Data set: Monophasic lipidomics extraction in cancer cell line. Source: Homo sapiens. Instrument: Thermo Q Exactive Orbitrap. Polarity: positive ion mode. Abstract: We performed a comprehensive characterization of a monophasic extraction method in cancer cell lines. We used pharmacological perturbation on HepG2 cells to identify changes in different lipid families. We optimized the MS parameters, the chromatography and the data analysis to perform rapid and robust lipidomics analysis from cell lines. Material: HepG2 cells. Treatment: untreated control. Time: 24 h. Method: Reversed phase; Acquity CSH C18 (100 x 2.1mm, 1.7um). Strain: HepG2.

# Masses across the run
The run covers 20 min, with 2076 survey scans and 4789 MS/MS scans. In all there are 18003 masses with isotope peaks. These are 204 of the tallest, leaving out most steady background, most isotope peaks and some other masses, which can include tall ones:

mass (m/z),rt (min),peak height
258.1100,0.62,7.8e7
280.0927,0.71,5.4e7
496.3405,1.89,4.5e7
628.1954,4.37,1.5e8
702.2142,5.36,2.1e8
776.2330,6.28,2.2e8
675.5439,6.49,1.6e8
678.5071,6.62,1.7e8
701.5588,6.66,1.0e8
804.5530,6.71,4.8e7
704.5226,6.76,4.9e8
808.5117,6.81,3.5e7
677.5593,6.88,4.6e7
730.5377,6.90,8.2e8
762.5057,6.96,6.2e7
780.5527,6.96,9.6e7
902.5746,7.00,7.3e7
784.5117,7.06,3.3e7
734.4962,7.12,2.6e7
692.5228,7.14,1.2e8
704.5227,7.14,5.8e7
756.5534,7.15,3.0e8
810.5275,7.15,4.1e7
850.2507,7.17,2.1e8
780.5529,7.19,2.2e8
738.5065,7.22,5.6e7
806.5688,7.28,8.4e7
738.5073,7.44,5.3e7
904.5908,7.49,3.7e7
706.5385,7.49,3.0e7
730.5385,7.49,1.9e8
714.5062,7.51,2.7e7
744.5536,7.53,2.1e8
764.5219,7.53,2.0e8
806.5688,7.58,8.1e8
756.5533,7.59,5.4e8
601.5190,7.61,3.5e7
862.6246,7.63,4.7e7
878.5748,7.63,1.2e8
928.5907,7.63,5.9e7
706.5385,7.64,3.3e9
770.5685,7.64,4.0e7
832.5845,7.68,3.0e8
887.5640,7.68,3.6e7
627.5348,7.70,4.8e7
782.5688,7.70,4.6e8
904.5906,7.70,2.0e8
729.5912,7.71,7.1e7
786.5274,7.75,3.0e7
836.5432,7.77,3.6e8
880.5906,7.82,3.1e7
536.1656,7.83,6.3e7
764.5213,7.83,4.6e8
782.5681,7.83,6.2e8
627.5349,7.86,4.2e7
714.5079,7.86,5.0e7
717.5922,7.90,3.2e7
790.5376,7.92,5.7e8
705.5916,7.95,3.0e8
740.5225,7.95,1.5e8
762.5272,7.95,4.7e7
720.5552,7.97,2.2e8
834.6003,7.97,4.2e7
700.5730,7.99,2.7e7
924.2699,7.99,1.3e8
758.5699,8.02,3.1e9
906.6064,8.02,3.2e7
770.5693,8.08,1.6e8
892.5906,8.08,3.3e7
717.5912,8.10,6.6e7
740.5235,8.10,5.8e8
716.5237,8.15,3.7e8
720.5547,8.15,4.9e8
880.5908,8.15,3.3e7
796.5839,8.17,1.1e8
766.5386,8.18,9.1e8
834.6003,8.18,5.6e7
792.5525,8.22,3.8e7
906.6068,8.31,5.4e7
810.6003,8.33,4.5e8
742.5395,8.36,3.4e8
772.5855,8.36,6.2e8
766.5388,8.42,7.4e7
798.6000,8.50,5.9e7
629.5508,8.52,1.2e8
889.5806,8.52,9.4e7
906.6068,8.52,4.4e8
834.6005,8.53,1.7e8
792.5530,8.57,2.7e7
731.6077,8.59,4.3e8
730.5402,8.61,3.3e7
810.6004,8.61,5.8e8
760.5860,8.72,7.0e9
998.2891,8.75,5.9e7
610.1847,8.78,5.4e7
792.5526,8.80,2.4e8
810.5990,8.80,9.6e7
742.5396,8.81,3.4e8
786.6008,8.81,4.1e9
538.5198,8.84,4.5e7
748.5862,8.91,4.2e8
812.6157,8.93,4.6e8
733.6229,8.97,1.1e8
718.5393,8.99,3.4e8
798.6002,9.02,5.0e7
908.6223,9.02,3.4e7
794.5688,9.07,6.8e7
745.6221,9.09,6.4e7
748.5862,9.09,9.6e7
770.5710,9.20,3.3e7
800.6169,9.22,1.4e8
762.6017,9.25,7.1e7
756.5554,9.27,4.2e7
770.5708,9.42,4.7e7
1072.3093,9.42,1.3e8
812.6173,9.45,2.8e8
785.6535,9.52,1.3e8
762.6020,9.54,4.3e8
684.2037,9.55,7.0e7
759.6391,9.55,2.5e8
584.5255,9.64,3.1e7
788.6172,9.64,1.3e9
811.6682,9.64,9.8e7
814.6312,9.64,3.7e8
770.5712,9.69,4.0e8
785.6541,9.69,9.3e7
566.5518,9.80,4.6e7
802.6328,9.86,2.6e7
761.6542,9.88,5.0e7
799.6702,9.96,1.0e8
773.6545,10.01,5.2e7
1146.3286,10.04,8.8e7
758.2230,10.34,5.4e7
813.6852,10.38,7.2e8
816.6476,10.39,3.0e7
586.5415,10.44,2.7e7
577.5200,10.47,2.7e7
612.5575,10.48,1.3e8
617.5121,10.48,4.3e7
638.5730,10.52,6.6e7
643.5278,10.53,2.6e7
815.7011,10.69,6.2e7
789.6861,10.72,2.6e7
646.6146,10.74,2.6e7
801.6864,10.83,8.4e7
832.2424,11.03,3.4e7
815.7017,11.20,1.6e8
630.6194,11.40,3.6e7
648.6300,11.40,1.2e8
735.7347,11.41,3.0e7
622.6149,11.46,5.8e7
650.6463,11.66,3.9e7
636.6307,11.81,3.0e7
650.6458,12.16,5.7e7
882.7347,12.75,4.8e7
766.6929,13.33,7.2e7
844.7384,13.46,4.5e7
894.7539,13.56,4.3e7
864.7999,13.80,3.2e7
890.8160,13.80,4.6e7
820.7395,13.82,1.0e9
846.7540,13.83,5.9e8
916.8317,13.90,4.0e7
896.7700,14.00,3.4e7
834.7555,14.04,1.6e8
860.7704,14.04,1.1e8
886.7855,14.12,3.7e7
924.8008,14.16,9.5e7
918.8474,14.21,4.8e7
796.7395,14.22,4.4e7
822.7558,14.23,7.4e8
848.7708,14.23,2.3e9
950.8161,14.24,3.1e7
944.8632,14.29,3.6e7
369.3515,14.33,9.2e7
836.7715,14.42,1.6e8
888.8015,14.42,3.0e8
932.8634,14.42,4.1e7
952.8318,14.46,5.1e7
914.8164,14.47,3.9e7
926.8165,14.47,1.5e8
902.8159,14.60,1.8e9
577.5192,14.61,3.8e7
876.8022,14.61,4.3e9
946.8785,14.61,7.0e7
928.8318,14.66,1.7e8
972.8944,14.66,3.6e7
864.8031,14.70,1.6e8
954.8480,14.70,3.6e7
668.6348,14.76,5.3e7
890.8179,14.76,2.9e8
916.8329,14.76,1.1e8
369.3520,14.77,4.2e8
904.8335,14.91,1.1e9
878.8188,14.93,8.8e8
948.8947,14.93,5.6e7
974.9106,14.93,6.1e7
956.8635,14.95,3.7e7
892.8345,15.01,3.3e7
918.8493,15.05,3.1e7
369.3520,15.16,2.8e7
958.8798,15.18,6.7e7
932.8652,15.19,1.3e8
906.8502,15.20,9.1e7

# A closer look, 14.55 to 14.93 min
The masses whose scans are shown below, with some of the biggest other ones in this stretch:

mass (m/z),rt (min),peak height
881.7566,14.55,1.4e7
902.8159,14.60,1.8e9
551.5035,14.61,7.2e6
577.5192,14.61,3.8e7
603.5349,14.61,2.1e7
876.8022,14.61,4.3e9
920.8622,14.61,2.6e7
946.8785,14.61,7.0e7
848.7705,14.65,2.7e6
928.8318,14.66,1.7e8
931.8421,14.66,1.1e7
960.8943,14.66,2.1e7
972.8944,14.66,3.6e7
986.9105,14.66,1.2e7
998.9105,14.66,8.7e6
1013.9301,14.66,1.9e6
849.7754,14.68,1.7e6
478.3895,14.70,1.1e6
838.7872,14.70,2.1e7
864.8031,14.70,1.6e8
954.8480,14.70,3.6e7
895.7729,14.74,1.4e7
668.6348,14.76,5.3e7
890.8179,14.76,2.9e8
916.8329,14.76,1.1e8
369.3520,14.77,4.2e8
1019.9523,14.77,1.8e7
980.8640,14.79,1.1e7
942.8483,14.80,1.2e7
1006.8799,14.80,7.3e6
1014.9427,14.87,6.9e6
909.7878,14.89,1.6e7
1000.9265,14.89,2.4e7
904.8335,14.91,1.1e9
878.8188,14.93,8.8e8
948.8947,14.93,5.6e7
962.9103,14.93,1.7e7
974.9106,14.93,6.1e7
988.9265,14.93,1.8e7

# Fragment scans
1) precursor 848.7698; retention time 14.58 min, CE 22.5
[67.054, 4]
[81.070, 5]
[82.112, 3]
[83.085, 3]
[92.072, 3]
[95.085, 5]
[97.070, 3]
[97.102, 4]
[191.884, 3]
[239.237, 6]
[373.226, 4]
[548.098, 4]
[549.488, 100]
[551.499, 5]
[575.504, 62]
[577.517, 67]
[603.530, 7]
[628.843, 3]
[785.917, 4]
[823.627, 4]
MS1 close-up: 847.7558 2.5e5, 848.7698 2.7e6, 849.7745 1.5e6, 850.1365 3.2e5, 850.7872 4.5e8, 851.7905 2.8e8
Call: Lipid: TG 50:2 (C53H98O6, [M+NH4]+). Sum composition; the individual chains are not resolved.
Fragment ions: 577.517 C37H69O4+; 575.504 C37H67O4+; 549.488 C35H65O4+; 239.237 C16H31O+; 95.085 C7H11+; 81.070 C6H9+

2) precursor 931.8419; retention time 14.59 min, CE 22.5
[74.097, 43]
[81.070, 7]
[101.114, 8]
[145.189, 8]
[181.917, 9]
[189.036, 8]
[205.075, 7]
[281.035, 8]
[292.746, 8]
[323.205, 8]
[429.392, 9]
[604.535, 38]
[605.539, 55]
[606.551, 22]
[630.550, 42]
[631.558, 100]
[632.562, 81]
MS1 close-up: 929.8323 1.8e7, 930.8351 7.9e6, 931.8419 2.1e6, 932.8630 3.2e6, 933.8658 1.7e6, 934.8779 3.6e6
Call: Composition C58H111N2O6+; not identified further. Another ion of the same compound would help confirm this. Confidence 0.93.
Fragment ions: 632.562 C40H74NO4+; 631.558 C36H75N2O6+; 630.550 C40H72NO4+; 605.539 C38H71NO4+•; 429.392 C26H53O4+; 205.075 C14H9N2+; 81.070 C6H9+; 74.097 C4H12N+

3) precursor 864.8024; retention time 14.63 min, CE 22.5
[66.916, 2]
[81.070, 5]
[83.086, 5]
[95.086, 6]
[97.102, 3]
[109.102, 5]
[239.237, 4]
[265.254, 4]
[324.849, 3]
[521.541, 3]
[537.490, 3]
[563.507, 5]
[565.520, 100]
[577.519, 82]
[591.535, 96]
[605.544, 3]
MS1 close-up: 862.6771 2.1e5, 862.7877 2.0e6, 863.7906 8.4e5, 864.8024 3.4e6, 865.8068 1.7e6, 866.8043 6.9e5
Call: triacylglycerol; TG 51:1; C54H102O6; [M+NH4]+. Sum composition; the individual chains are not resolved.
Fragment ions: 591.535 C38H71O4+; 577.519 C37H69O4+; 565.520 C36H69O4+; 563.507 C36H67O4+; 109.102 C8H13+; 95.086 C7H11+; 83.086 C6H11+; 81.070 C6H9+

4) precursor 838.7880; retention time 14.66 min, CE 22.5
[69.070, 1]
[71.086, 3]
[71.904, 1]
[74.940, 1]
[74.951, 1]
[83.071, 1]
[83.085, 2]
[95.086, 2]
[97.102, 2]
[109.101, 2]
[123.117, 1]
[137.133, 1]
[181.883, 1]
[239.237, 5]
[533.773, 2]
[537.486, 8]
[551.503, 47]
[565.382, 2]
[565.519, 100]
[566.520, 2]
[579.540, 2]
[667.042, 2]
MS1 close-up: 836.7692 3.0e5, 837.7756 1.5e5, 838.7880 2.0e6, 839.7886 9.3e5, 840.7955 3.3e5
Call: Lipid: TG 49:0 (C52H100O6, [M+NH4]+). Sum composition; the individual chains are not resolved.
Fragment ions: 565.519 C36H69O4+; 551.503 C35H67O4+; 537.486 C34H65O4+; 239.237 C16H31O+

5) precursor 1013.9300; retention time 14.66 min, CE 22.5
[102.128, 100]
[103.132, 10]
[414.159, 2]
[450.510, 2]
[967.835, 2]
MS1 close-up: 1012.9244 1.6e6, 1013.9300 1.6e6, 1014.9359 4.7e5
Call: Ion formula probably C65H122NO6+. The selected precursor is its M+1 isotope peak. Confidence 0.70.

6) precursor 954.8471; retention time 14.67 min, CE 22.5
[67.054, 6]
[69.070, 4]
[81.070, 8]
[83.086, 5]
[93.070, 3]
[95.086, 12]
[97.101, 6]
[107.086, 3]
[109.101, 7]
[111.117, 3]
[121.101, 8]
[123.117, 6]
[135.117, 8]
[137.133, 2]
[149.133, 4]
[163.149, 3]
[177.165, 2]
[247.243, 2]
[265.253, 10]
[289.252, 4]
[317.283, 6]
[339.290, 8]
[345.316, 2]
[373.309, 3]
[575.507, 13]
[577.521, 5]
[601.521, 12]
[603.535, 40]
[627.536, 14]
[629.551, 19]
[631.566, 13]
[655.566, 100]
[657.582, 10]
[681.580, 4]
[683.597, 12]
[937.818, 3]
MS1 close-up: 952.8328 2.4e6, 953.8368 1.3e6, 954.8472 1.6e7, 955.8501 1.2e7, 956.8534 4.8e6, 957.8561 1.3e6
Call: triacylglycerol; TG 58:5; C61H108O6; [M+NH4]+.
Fragment ions: 683.597 C45H79O4+; 657.582 C43H77O4+; 655.566 C43H75O4+; 631.566 C41H75O4+; 629.551 C41H73O4+; 627.536 C41H71O4+; 603.535 C39H71O4+; 601.521 C39H69O4+; 577.521 C37H69O4+; 575.507 C37H67O4+; 339.290 C21H39O3+; 317.283 C22H37O+; 265.253 C18H33O+; 149.133 C11H17+; 135.117 C10H15+; 123.117 C9H15+; 121.101 C9H13+; 109.101 C8H13+; 97.101 C7H13+; 95.086 C7H11+; 83.086 C6H11+; 81.070 C6H9+; 67.054 C5H7+

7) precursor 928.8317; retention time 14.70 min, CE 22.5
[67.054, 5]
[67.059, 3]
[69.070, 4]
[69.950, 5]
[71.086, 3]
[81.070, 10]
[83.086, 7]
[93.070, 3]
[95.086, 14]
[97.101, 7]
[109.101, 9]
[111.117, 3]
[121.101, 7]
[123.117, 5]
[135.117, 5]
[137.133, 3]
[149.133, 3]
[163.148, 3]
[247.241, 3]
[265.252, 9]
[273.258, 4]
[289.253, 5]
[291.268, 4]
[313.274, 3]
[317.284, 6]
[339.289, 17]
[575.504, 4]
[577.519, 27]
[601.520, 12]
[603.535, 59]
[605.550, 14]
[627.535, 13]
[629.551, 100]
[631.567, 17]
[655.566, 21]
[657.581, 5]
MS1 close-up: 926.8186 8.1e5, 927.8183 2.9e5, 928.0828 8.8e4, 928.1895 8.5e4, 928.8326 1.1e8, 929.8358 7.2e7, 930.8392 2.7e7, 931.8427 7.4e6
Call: Lipid: TG 56:4 (C59H106O6, [M+NH4]+).
Fragment ions: 657.581 C43H77O4+; 655.566 C43H75O4+; 631.567 C41H75O4+; 629.551 C41H73O4+; 627.535 C41H71O4+; 605.550 C39H73O4+; 603.535 C39H71O4+; 601.520 C39H69O4+; 577.519 C37H69O4+; 575.504 C37H67O4+; 339.289 C21H39O3+; 317.284 C22H37O+; 289.253 C20H33O+; 265.252 C18H33O+; 135.117 C10H15+; 123.117 C9H15+; 121.101 C9H13+; 109.101 C8H13+; 97.101 C7H13+; 95.086 C7H11+; 83.086 C6H11+; 81.070 C6H9+; 67.054 C5H7+

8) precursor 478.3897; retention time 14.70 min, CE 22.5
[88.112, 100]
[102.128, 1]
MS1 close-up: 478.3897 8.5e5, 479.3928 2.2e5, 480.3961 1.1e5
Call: Composition C29H52NO4+; not identified further. Confidence 0.97.
Fragment ions: 88.112 C5H14N+

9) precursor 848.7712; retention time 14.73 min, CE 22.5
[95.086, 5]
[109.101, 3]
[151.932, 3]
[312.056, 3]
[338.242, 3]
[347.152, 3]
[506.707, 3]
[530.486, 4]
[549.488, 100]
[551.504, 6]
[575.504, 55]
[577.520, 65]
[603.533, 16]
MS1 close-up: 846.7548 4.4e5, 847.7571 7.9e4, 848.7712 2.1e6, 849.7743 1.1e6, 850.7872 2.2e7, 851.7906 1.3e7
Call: Lipid: TG 50:2 (C53H98O6, [M+NH4]+). Sum composition; the individual chains are not resolved.
Fragment ions: 603.533 C39H71O4+; 577.520 C37H69O4+; 575.504 C37H67O4+; 551.504 C35H67O4+; 549.488 C35H65O4+; 95.086 C7H11+

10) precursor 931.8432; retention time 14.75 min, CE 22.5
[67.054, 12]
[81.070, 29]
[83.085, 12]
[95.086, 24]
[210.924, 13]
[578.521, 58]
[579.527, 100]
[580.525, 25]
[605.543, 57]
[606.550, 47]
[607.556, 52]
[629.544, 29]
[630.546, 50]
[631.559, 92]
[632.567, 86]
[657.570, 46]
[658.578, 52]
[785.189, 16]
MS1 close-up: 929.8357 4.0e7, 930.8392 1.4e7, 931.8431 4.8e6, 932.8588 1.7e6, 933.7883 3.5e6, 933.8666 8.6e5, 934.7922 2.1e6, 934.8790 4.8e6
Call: Composition C58H111N2O6+; not identified further. Another ion of the same compound would help confirm this. Confidence 0.98.
Fragment ions: 658.578 C42H76NO4+; 657.570 C42H75NO4+•; 631.559 C36H75N2O6+; 630.546 C40H72NO4+; 629.544 C36H73N2O6+; 605.543 C34H73N2O6+; 95.086 C7H11+; 83.085 C6H11+; 81.070 C6H9+; 67.054 C5H7+

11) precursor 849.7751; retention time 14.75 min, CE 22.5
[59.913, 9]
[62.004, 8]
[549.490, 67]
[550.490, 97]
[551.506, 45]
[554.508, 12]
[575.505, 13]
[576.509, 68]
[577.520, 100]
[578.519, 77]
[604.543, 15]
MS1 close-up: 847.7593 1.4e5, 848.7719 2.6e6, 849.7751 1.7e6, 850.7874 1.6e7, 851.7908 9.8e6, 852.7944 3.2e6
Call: Ion formula probably C53H102NO6+.

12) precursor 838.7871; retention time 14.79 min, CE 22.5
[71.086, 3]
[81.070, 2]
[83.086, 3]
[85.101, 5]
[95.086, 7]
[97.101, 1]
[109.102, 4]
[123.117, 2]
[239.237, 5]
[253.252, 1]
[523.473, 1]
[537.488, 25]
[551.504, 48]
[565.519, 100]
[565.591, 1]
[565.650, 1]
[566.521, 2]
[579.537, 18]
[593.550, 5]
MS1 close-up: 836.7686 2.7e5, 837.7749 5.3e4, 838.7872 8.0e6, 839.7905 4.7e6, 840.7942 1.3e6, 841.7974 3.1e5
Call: [M+NH4]+ of TG 49:0, C52H100O6 (rule-based lipid annotation).
Fragment ions: 593.550 C38H73O4+; 579.537 C37H71O4+; 565.519 C36H69O4+; 551.504 C35H67O4+; 537.488 C34H65O4+; 239.237 C16H31O+; 109.102 C8H13+; 95.086 C7H11+; 85.101 C6H13+

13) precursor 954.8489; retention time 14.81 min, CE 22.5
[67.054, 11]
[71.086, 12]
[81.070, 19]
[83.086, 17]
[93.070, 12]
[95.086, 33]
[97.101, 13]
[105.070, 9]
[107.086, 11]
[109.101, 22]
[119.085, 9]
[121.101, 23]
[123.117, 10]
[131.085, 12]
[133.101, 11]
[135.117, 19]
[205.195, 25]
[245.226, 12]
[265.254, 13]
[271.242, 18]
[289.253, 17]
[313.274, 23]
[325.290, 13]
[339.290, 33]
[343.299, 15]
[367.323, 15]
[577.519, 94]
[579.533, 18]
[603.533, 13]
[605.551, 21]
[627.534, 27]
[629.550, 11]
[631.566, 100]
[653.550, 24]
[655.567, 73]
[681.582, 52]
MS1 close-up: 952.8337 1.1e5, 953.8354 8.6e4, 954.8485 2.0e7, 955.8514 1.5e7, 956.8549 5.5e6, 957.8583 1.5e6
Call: [M+NH4]+ of TG 58:5, C61H108O6 (rule-based lipid annotation).
Fragment ions: 681.582 C45H77O4+; 655.567 C43H75O4+; 653.550 C43H73O4+; 631.566 C41H75O4+; 629.550 C41H73O4+; 627.534 C41H71O4+; 605.551 C39H73O4+; 603.533 C39H71O4+; 579.533 C37H71O4+; 577.519 C37H69O4+; 367.323 C26H41N+•; 343.299 C24H39O+; 339.290 C21H39O3+; 325.290 C24H37+; 313.274 C19H37O3+; 289.253 C20H33O+; 271.242 C20H31+; 265.254 C18H33O+; 245.226 C18H29+; 205.195 C15H25+; 135.117 C10H15+; 133.101 C10H13+; 131.085 C10H11+; 123.117 C9H15+; 121.101 C9H13+; 119.085 C9H11+; 109.101 C8H13+; 107.086 C8H11+; 105.070 C8H9+; 97.101 C7H13+; 95.086 C7H11+; 93.070 C7H9+; 83.086 C6H11+; 81.070 C6H9+; 71.086 C5H11+; 67.054 C5H7+

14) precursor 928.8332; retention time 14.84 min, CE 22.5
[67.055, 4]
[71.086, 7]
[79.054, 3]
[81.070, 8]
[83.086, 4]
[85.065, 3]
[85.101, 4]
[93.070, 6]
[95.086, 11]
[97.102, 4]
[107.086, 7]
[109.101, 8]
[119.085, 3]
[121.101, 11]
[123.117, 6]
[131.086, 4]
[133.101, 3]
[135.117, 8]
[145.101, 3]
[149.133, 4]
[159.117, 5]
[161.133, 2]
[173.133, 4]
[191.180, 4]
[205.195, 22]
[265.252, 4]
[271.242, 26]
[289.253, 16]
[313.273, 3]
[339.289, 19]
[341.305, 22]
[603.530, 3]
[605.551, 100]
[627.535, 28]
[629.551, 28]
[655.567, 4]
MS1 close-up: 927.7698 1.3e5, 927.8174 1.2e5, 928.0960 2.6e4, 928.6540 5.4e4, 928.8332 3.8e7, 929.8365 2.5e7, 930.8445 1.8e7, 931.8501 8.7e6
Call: Level 3: TG 56:4 | C59H106O6 | [M+NH4]+.
Fragment ions: 629.551 C41H73O4+; 627.535 C41H71O4+; 605.551 C39H73O4+; 341.305 C21H41O3+; 339.289 C21H39O3+; 289.253 C20H33O+; 271.242 C20H31+; 205.195 C15H25+; 159.117 C12H15+; 135.117 C10H15+; 131.086 C10H11+; 123.117 C9H15+; 121.101 C9H13+; 109.101 C8H13+; 107.086 C8H11+; 95.086 C7H11+; 93.070 C7H9+; 85.101 C6H13+; 83.086 C6H11+; 81.070 C6H9+; 71.086 C5H11+; 67.055 C5H7+

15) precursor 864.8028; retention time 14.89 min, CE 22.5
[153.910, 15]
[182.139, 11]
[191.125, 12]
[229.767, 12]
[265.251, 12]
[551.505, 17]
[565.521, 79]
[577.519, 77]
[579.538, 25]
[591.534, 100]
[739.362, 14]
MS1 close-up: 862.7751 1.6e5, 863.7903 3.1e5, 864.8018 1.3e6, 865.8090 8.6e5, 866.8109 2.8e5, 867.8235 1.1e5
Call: [M+NH4]+ of TG 51:1, C54H102O6 (rule-based lipid annotation).
Fragment ions: 591.534 C38H71O4+; 579.538 C37H71O4+; 577.519 C37H69O4+; 565.521 C36H69O4+; 551.505 C35H67O4+; 265.251 C18H33O+

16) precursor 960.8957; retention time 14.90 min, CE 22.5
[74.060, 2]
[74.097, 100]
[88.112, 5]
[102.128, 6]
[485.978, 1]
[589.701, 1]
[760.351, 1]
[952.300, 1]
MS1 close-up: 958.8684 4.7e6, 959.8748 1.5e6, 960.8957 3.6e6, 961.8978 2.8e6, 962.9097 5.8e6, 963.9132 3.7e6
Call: Composition C61H118NO6+; not identified further. Confidence 0.94. Likely class: Glycerolipids.

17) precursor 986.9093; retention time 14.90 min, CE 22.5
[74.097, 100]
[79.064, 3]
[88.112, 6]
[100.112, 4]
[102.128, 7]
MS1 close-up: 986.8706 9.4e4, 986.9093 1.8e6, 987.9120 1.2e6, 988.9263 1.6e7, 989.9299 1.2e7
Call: Composition C63H120NO6+; not identified further. Confidence 0.96. Likely class: Glycerolipids.

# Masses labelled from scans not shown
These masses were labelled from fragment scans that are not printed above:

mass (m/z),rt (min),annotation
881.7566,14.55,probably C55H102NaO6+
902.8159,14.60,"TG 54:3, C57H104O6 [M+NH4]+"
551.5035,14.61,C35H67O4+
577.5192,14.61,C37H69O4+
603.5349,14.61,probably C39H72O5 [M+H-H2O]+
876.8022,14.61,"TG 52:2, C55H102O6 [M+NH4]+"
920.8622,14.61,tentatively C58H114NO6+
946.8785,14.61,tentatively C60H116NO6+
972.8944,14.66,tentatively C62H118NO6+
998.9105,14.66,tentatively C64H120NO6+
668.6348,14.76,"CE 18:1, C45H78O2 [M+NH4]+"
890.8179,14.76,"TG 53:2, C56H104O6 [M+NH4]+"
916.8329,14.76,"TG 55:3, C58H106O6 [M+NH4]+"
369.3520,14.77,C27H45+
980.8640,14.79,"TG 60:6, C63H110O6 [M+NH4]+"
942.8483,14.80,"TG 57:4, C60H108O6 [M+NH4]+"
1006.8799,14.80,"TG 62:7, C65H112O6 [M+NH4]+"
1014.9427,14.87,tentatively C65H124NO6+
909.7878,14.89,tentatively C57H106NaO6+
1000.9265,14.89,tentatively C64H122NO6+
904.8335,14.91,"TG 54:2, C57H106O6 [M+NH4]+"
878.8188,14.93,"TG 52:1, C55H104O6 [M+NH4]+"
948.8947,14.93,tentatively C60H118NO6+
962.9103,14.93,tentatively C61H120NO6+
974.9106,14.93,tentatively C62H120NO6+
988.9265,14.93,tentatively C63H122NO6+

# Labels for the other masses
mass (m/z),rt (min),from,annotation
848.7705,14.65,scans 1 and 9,"TG 50:2, C53H98O6 [M+NH4]+"
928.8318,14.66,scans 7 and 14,"TG 56:4, C59H106O6 [M+NH4]+"
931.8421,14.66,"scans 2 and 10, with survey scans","probably an isotope peak of 928.8318, and not the ion that its scan alone suggests"
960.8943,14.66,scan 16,C61H118NO6+
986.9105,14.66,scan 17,C63H120NO6+
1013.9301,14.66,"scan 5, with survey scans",probably an isotope peak of 1012.9256
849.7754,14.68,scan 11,perhaps an isotope peak of C53H102NO6+
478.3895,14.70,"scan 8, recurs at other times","C29H52NO4+ (perhaps background, or a peak's tail)"
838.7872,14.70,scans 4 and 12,"TG 49:0, C52H100O6 [M+NH4]+"
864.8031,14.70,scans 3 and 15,"TG 51:1, C54H102O6 [M+NH4]+"
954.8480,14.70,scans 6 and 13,"TG 58:5, C61H108O6 [M+NH4]+"
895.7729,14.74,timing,probably [M+Na]+ of the molecule that gives 890.8179 (TG 53:2)
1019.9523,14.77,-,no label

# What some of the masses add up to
- At 14.76 min, 2 masses probably come from one molecule, TG 53:2 (C56H104O6): 890.8179 [M+NH4]+ and 895.7729 [M+Na]+.